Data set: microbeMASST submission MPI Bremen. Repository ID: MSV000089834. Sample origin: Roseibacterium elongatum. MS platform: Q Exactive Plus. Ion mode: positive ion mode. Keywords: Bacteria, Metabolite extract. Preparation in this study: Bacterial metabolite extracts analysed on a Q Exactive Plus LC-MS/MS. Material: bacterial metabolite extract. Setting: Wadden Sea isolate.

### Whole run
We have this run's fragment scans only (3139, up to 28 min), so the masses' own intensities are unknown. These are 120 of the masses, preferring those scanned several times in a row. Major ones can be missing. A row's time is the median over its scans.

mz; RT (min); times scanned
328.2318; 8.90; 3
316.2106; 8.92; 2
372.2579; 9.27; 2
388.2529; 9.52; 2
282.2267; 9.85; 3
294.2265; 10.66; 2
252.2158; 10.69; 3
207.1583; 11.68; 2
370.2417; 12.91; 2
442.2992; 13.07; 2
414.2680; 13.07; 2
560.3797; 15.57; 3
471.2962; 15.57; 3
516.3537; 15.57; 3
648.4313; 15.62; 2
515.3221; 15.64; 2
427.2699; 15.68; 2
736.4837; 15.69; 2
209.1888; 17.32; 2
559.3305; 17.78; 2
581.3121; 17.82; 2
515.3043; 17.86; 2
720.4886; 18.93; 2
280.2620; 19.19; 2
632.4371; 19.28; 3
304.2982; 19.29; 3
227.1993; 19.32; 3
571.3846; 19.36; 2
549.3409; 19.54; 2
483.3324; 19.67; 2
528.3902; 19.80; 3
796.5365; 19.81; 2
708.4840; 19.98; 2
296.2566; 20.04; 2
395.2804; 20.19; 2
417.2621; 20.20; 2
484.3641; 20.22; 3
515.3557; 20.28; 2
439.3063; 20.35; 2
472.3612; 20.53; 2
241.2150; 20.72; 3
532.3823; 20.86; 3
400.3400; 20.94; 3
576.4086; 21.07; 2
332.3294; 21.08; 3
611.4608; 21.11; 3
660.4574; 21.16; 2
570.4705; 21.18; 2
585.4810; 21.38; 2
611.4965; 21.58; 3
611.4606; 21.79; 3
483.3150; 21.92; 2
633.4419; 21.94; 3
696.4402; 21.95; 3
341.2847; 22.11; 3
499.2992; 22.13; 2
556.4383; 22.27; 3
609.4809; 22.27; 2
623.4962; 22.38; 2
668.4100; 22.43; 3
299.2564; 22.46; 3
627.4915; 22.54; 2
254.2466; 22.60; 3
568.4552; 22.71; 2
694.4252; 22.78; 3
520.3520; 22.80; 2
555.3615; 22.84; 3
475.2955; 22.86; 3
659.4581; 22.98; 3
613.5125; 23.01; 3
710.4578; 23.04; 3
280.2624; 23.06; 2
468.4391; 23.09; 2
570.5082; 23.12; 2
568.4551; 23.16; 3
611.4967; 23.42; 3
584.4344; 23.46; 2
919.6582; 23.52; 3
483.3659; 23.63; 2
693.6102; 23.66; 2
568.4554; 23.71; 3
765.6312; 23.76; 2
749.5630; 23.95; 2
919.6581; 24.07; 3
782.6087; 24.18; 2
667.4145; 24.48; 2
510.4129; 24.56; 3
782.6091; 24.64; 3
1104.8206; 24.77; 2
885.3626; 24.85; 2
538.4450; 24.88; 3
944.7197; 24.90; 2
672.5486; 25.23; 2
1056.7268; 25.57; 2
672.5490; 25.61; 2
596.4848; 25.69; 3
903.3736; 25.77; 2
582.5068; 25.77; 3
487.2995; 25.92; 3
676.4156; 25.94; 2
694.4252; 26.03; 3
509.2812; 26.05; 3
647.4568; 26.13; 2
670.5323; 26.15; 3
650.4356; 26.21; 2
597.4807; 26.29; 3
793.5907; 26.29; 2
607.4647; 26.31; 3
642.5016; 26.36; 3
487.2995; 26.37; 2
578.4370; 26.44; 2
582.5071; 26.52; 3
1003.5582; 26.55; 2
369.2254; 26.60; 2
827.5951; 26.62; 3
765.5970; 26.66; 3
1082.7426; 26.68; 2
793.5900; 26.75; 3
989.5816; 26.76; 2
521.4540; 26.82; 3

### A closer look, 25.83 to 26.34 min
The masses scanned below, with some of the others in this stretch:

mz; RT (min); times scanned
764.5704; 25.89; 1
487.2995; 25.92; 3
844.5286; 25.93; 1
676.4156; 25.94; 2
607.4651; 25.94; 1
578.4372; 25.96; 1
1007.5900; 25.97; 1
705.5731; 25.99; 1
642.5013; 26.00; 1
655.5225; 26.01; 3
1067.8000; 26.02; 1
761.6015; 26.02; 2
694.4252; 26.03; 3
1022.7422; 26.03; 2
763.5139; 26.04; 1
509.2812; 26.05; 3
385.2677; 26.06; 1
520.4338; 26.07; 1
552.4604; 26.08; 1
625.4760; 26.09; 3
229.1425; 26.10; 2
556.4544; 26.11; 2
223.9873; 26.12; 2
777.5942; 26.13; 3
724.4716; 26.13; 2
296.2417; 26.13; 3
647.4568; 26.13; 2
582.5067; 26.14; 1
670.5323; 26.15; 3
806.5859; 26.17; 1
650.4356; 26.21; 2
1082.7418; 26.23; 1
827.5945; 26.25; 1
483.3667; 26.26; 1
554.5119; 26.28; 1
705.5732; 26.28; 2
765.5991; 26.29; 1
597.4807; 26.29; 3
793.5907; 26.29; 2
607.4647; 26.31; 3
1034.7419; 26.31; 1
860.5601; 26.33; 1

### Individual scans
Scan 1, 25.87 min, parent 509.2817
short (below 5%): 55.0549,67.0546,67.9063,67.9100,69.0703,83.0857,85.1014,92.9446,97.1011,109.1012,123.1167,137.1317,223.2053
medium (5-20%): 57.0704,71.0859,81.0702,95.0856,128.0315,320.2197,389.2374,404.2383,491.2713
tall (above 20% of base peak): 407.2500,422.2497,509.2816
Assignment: C24H42N2NaO8+; most likely C24H42N2O8 as [M+Na]+. No structure assigned. Another ion of the same compound would help confirm this. (p = 0.72).
Peaks:
- 509.2816 = C24H42N2NaO8+ (precursor)
- 491.2713 = C24H40N2NaO7+ (loss of H2O)
- 422.2497 = C21H37NNaO6+ (loss of C3H5NO2)
- 407.2500 = C20H36N2NaO5+
- 320.2197 = C17H31NNaO3+
- 128.0315 = C3H7NNaO3+
- 109.1012 = C8H13+
- 97.1011 = C7H13+
- 95.0856 = C7H11+
- 83.0857 = C6H11+
- 81.0702 = C6H9+
- 71.0859 = C5H11+
- 69.0703 = C5H9+
- 67.0546 = C5H7+
- 57.0704 = C4H9+

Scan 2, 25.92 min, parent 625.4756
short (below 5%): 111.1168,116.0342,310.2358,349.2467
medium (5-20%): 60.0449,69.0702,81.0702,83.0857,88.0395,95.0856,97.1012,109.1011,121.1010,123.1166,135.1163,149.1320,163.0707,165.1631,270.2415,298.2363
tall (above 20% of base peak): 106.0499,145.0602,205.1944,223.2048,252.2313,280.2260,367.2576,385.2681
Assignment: C35H65N2O7+; most likely C35H64N2O7 as [M+H]+. No structure assigned. (p = 0.98). Class: Carboxylic acids and derivatives.
Peaks:
- 385.2681 = C20H37N2O5+
- 367.2576 = C20H35N2O4+
- 298.2363 = C17H32NO3+
- 280.2260 = C17H30NO2+
- 270.2415 = C16H32NO2+
- 252.2313 = C16H30NO+
- 223.2048 = C15H27O+
- 205.1944 = C15H25+
- 165.1631 = C12H21+
- 163.0707 = C5H11N2O4+
- 149.1320 = C11H17+
- 145.0602 = C5H9N2O3+
- 135.1163 = C10H15+
- 121.1010 = C9H13+
- 109.1011 = C8H13+
- 106.0499 = C3H8NO3+
- 97.1012 = C7H13+
- 95.0856 = C7H11+
- 88.0395 = C3H6NO2+
- 83.0857 = C6H11+
- 81.0702 = C6H9+
- 69.0702 = C5H9+
- 60.0449 = C2H6NO+
Candidates for C35H64N2O7 [M+H]+, with the chance of each:
- CCCCCC=CCCCCCCCC(=O)OC(CCCCCCC)CCCCCCC(=O)NCC(=O)NC(CO)C(=O)O, p=16%
- CC(C)CCCCCCCC=CCCC(=O)OC(CCCCCCCCCC(C)C)CC(=O)NCC(=O)NC(CO)C(=O)O (in silico), p=11%
- something else, p=73%

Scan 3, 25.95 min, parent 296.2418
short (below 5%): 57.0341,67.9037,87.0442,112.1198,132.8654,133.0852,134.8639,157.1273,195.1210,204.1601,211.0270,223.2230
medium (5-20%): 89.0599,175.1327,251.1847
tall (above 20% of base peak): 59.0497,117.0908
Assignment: C14H34NO5+; most likely C14H30O5 as [M+NH4]+. No structure assigned. (p = 0.70).
Peaks:
- 251.1847 = C12H27O5+ (loss of C2H7N)
- 133.0852 = C6H13O3+
- 117.0908 = C6H13O2+
- 89.0599 = C4H9O2+
- 59.0497 = C3H7O+
Candidates for C14H30O5 [M+NH4]+, with the chance of each:
- CCOCC(C)OCC(C)OCC(C)OCC(C)O, p=27%
- 2-[2-[2-(2-ethoxypropoxy)propoxy]propoxy]propan-1-ol, CCOC(C)COC(C)COC(C)COC(C)CO, p=8%
- CCOCCCOCCCOCCCOCCCO (in silico), p=3%
- something else, p=62%

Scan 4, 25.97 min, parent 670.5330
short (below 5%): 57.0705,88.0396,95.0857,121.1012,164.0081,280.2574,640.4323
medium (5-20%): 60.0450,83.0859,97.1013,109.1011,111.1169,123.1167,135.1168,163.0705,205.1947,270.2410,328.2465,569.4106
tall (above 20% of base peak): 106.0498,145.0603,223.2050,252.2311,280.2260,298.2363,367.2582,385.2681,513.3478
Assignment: C37H72N3O7+; most likely C37H68N2O7 as [M+NH4]+. No structure assigned. (p = 0.95). Class: Carboxylic acids and derivatives.
Peaks:
- 385.2681 = C20H37N2O5+
- 367.2582 = C20H35N2O4+
- 298.2363 = C17H32NO3+
- 280.2260 = C17H30NO2+
- 252.2311 = C16H30NO+
- 223.2050 = C15H27O+
- 205.1947 = C15H25+
- 163.0705 = C5H11N2O4+
- 145.0603 = C5H9N2O3+
- 135.1168 = C10H15+
- 121.1012 = C9H13+
- 111.1169 = C8H15+
- 109.1011 = C8H13+
- 106.0498 = C3H8NO3+
- 97.1013 = C7H13+
- 88.0396 = C3H6NO2+
- 83.0859 = C6H11+
- 60.0450 = C2H6NO+

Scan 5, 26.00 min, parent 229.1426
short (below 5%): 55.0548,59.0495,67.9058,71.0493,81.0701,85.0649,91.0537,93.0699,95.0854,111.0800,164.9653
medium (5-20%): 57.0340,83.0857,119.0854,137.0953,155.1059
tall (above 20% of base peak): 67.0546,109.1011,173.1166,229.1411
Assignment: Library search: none. Ranked ion formulas (unconfirmed): C12H21O4+, score 0.79. The first would be C12H20O4 as [M+H]+. Assuming C12H21O4+: assigned ions: 173.1166 C9H17O3+, 155.1059 C9H15O2+, 137.0953 C9H13O+, 119.0854 C9H11+, 109.1011 C8H13+, 95.0854 C7H11+, 83.0857 C6H11+, 67.0546 C5H7+, 57.0340 C3H5O+.

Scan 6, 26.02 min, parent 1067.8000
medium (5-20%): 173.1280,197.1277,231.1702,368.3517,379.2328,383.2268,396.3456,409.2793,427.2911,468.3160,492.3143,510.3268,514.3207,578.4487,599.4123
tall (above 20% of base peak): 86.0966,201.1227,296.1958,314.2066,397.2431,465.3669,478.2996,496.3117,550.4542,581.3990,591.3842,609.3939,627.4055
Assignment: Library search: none. No confident formula. Small ions: 173.1280 C8H17N2O2+, 86.0966 C5H12N+. Commonly read as 86.0966 (leucine or isoleucine immonium), though other structures fit.

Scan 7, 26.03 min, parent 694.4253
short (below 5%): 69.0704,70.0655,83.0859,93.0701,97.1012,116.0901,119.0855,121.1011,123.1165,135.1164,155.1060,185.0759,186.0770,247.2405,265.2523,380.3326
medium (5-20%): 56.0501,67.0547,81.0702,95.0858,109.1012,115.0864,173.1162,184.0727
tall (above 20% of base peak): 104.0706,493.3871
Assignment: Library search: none. No confident formula. Small ions: 115.0864 C5H11N2O+, 109.1012 C8H13+, 104.0706 C4H10NO2+, 95.0858 C7H11+, 81.0702 C6H9+, 67.0547 C5H7+, 56.0501 C3H6N+.

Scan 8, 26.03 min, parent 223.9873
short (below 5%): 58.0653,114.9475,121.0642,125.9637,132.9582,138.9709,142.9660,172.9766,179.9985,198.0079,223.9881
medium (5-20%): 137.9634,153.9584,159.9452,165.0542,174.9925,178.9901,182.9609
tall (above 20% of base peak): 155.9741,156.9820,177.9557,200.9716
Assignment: Reads as inorganic or metal-containing ion. (p = 0.80)

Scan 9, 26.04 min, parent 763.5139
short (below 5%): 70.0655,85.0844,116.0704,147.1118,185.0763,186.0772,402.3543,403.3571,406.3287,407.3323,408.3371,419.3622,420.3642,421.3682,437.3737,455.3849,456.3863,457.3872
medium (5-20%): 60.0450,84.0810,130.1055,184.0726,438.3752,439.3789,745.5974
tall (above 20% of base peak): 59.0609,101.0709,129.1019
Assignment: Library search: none. No confident formula. Small ions: 129.1019 C6H13N2O+, 101.0709 C4H9N2O+, 84.0810 C5H10N+, 60.0450 C2H6NO+, 59.0609 C2H7N2+.

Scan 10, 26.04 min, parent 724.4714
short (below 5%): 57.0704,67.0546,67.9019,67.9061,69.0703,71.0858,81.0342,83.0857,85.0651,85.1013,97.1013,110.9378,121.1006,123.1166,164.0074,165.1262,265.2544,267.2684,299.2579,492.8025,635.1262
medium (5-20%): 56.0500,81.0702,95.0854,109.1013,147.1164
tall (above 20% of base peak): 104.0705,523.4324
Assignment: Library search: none. No confident formula. Small ions: 147.1164 C11H15+, 109.1013 C8H13+, 104.0705 C4H10NO2+, 95.0854 C7H11+, 81.0702 C6H9+, 56.0500 C3H6N+.

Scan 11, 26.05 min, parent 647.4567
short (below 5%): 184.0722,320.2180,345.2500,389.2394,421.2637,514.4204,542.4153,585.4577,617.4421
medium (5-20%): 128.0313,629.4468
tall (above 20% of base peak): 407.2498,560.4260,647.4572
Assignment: C35H64N2NaO7+; most likely C35H64N2O7 as [M+Na]+. No structure assigned. (p = 0.99). Class: Carboxylic acids and derivatives.
Peaks:
- 647.4572 = C35H64N2NaO7+ (precursor)
- 629.4468 = C35H62N2NaO6+ (loss of H2O)
- 585.4577 = C34H62N2NaO4+ (loss of CH2O3)
- 560.4260 = C32H59NNaO5+ (loss of C3H5NO2)
- 514.4204 = C31H57NNaO3+
- 407.2498 = C20H36N2NaO5+
- 389.2394 = C20H34N2NaO4+
- 320.2180 = C17H31NNaO3+
- 128.0313 = C3H7NNaO3+
Candidates for C35H64N2O7 [M+Na]+, with the chance of each:
- CCCCC=CCCCCCCCC(=O)OC(CCCCCCCC)CCCCCCC(=O)NCC(=O)NC(CO)C(=O)O, p=18%
- CC(C)CCCCCCCC=CCCC(=O)OC(CCCCCCCCCC(C)C)CC(=O)NCC(=O)NC(CO)C(=O)O (in silico), p=9%
- CCCCCC=CCCCCCCCC(=O)OC(CCCCCCC)CCCCCCC(=O)NCC(=O)NC(CO)C(=O)O, p=5%
- something else, p=68%

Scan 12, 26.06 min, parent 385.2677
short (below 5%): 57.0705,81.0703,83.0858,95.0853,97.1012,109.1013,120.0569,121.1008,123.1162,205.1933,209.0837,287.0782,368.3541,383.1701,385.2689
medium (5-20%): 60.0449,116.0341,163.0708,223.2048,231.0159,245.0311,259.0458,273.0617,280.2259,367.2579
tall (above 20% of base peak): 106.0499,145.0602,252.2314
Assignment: Best ion formula, uncertain: C20H37N2O5+. (p = 0.87). Class: Carboxylic acids and derivatives.
Peaks:
- 385.2689 = C20H37N2O5+ (precursor)
- 367.2579 = C20H35N2O4+ (loss of H2O)
- 280.2259 = C17H30NO2+
- 252.2314 = C16H30NO+
- 223.2048 = C15H27O+
- 163.0708 = C5H11N2O4+
- 145.0602 = C5H9N2O3+
- 116.0341 = C4H6NO3+
- 106.0499 = C3H8NO3+
- 60.0449 = C2H6NO+

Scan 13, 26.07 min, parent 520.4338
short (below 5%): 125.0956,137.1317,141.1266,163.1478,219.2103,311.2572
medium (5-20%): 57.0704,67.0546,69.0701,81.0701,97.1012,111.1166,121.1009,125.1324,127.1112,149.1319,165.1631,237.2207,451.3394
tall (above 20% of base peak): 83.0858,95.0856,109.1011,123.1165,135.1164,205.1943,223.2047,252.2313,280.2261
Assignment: Best ion formula, uncertain: C32H58NO4+. (p = 0.55).
Peaks:
- 280.2261 = C17H30NO2+
- 252.2313 = C16H30NO+
- 237.2207 = C16H29O+
- 223.2047 = C15H27O+
- 205.1943 = C15H25+
- 165.1631 = C12H21+
- 149.1319 = C11H17+
- 135.1164 = C10H15+
- 127.1112 = C8H15O+
- 125.1324 = C9H17+
- 121.1009 = C9H13+
- 111.1166 = C8H15+
- 109.1011 = C8H13+
- 97.1012 = C7H13+
- 95.0856 = C7H11+
- 83.0858 = C6H11+
- 81.0701 = C6H9+
- 69.0701 = C5H9+
- 67.0546 = C5H7+
- 57.0704 = C4H9+

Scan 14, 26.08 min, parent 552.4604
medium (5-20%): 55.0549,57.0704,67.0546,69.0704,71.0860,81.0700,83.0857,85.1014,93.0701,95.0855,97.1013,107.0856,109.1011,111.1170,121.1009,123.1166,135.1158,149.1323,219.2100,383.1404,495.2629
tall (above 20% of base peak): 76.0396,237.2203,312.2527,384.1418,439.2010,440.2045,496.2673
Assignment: C33H62NO5+; most likely C33H61NO5 as [M+H]+. No structure assigned. (p = 0.96). Class: Carboxylic acids and derivatives.
Peaks:
- 312.2527 = C18H34NO3+
- 237.2203 = C16H29O+
- 219.2100 = C16H27+
- 149.1323 = C11H17+
- 135.1158 = C10H15+
- 121.1009 = C9H13+
- 111.1170 = C8H15+
- 109.1011 = C8H13+
- 107.0856 = C8H11+
- 97.1013 = C7H13+
- 95.0855 = C7H11+
- 93.0701 = C7H9+
- 85.1014 = C6H13+
- 83.0857 = C6H11+
- 81.0700 = C6H9+
- 76.0396 = C2H6NO2+
- 71.0860 = C5H11+
- 69.0704 = C5H9+
- 67.0546 = C5H7+
- 57.0704 = C4H9+
- 55.0549 = C4H7+
Candidates for C33H61NO5 [M+H]+, with the chance of each:
- CC(C)CCCCCCCC=CCCC(=O)OC(CCCCCCCCCCC(C)C)CC(=O)NCC(=O)O, p=18%
- 2-[8-[(Z)-pentadec-9-enoyl]oxyhexadecanoylamino]acetic acid, CCCCCC=CCCCCCCCC(=O)OC(CCCCCCCC)CCCCCCC(=O)NCC(=O)O, p=6%
- 2-[8-[(Z)-hexadec-9-enoyl]oxypentadecanoylamino]acetic acid, CCCCCCC=CCCCCCCCC(=O)OC(CCCCCCC)CCCCCCC(=O)NCC(=O)O, p=3%
- something else, p=73%

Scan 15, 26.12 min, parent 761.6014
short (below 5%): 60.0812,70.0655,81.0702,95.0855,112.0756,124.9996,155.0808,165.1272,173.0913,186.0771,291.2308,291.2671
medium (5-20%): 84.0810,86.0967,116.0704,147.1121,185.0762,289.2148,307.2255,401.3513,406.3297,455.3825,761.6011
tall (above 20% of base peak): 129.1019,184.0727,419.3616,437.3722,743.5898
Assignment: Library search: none. No confident formula. Small ions: 147.1121 C6H15N2O2+, 129.1019 C6H13N2O+, 116.0704 C5H10NO2+, 86.0967 C5H12N+, 84.0810 C5H10N+. Commonly read as 84.0810 (lysine or pipecolate immonium), though other structures fit.

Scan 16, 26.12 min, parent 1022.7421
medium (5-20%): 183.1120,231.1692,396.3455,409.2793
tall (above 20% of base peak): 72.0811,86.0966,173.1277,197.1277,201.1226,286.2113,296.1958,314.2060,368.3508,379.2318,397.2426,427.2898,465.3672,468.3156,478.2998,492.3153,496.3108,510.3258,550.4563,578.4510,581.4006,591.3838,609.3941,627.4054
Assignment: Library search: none. No confident formula. Small ions: 86.0966 C5H12N+, 72.0811 C4H10N+. Commonly read as 86.0966 (leucine or isoleucine immonium), though other structures fit.

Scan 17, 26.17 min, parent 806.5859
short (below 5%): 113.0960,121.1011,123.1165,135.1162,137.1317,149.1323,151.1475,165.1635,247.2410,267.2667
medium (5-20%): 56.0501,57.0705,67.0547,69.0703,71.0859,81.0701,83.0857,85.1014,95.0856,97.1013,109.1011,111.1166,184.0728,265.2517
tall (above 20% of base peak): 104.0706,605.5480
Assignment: Tentatively the lipid PS 37:0 (C43H84NO10P, [M+H]+). (p = 0.54).
Peaks:
- 605.5480 = C39H73O4+
- 265.2517 = C18H33O+
- 184.0728 = C5H15NO4P+
- 135.1162 = C10H15+
- 121.1011 = C9H13+
- 111.1166 = C8H15+
- 109.1011 = C8H13+
- 104.0706 = C4H10NO2+
- 97.1013 = C7H13+
- 95.0856 = C7H11+
- 85.1014 = C6H13+
- 83.0857 = C6H11+
- 81.0701 = C6H9+
- 71.0859 = C5H11+
- 69.0703 = C5H9+
- 67.0547 = C5H7+
- 57.0705 = C4H9+
- 56.0501 = C3H6N+

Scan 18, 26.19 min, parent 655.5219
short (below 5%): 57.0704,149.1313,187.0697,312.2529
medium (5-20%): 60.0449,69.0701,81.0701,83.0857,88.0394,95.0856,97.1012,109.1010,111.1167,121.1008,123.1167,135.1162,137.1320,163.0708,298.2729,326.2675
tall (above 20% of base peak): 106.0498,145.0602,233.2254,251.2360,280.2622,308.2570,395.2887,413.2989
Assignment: C37H71N2O7+; most likely C37H70N2O7 as [M+H]+. No structure assigned. (p = 1.00).
Peaks:
- 413.2989 = C22H41N2O5+
- 395.2887 = C22H39N2O4+
- 326.2675 = C19H36NO3+
- 312.2529 = C18H34NO3+
- 308.2570 = C19H34NO2+
- 298.2729 = C18H36NO2+
- 280.2622 = C18H34NO+
- 251.2360 = C17H31O+
- 233.2254 = C17H29+
- 163.0708 = C5H11N2O4+
- 145.0602 = C5H9N2O3+
- 137.1320 = C10H17+
- 135.1162 = C10H15+
- 121.1008 = C9H13+
- 111.1167 = C8H15+
- 109.1010 = C8H13+
- 106.0498 = C3H8NO3+
- 97.1012 = C7H13+
- 95.0856 = C7H11+
- 88.0394 = C3H6NO2+
- 83.0857 = C6H11+
- 81.0701 = C6H9+
- 69.0701 = C5H9+
- 60.0449 = C2H6NO+
- 57.0704 = C4H9+

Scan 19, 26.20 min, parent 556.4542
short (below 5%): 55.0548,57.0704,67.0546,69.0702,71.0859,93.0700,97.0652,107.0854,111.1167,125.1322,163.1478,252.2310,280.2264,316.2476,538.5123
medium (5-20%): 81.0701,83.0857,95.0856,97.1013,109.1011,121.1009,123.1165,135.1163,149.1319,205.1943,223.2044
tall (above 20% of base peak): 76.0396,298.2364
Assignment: Ion formula C32H62NO6+; adduct and structure open. (p = 1.00).
Peaks:
- 298.2364 = C17H32NO3+
- 223.2044 = C15H27O+
- 205.1943 = C15H25+
- 149.1319 = C11H17+
- 135.1163 = C10H15+
- 121.1009 = C9H13+
- 109.1011 = C8H13+
- 97.1013 = C7H13+
- 95.0856 = C7H11+
- 83.0857 = C6H11+
- 81.0701 = C6H9+
- 76.0396 = C2H6NO2+

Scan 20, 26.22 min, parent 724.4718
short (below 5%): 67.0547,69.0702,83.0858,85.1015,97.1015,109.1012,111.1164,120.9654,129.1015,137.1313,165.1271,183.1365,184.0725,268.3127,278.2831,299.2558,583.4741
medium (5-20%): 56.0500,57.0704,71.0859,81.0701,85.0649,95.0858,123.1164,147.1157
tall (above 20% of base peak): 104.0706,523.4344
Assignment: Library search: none. Ranked ion formulas (unconfirmed): C36H71NO11P+, score 0.37. Small ions: 104.0706 C4H10NO2+, 95.0858 C7H11+, 85.0649 C5H9O+, 81.0701 C6H9+, 71.0859 C5H11+, 57.0704 C4H9+, 56.0500 C3H6N+.

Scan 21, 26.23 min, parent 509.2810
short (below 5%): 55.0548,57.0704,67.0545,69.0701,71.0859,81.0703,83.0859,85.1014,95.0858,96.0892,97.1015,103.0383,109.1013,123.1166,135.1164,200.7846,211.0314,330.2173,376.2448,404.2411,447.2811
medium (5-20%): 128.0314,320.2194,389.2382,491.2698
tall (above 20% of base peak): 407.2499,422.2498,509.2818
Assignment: C24H42N2NaO8+; most likely C24H42N2O8 as [M+Na]+. No structure assigned. Another ion of the same compound would help confirm this. (p = 0.76).
Peaks:
- 509.2818 = C24H42N2NaO8+ (precursor)
- 422.2498 = C21H37NNaO6+ (loss of C3H5NO2)
- 407.2499 = C20H36N2NaO5+
- 320.2194 = C17H31NNaO3+
- 128.0314 = C3H7NNaO3+
- 109.1013 = C8H13+
- 95.0858 = C7H11+
- 83.0859 = C6H11+
- 81.0703 = C6H9+
- 71.0859 = C5H11+
- 67.0545 = C5H7+
- 57.0704 = C4H9+

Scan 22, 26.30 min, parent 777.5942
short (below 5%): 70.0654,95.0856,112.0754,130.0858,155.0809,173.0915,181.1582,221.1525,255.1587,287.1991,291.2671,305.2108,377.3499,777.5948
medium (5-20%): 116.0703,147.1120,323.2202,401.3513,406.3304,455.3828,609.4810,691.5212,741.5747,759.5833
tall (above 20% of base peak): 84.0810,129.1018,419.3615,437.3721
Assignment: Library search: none. No confident formula. Small ions: 147.1120 C6H15N2O2+, 129.1018 C6H13N2O+, 116.0703 C5H10NO2+, 84.0810 C5H10N+. Commonly read as 84.0810 (lysine or pipecolate immonium), though other structures fit.

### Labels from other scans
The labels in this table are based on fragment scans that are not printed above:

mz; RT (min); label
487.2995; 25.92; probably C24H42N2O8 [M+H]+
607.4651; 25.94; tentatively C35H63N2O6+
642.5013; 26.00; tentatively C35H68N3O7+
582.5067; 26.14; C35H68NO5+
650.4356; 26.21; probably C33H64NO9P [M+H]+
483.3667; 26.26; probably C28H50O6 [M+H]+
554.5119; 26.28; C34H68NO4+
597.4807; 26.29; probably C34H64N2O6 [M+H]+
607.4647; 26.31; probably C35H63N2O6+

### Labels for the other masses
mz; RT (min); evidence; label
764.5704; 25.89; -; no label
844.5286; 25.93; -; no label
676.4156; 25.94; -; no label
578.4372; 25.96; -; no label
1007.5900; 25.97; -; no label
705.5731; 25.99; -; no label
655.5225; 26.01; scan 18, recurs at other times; probably C37H70N2O7 [M+H]+ (perhaps background, or a peak's tail)
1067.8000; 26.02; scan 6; no label
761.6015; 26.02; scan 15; no label
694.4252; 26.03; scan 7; no label
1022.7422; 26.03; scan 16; no label
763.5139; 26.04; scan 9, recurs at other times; no label (perhaps background, or a peak's tail)
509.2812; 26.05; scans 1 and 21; probably C24H42N2O8 [M+Na]+
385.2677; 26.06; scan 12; tentatively C20H37N2O5+
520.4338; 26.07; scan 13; tentatively C32H58NO4+
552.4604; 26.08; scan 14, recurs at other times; probably C33H61NO5 [M+H]+ (perhaps background, or a peak's tail)
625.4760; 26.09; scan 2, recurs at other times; probably C35H64N2O7 [M+H]+ (perhaps background, or a peak's tail)
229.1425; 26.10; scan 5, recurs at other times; no label (perhaps background, or a peak's tail)
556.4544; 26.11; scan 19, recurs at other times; C32H62NO6+ (perhaps background, or a peak's tail)
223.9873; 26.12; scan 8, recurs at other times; probably an inorganic or metal-containing ion (perhaps background, or a peak's tail)
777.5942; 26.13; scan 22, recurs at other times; no label (perhaps background, or a peak's tail)
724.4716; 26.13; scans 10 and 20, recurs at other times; no label (perhaps background, or a peak's tail)
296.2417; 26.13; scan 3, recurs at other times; probably C14H30O5 [M+NH4]+ (perhaps background, or a peak's tail)
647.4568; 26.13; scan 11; probably C35H64N2O7 [M+Na]+
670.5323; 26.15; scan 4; probably C37H68N2O7 [M+NH4]+
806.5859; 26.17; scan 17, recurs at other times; tentatively PS 37:0, C43H84NO10P [M+H]+ (perhaps background, or a peak's tail)
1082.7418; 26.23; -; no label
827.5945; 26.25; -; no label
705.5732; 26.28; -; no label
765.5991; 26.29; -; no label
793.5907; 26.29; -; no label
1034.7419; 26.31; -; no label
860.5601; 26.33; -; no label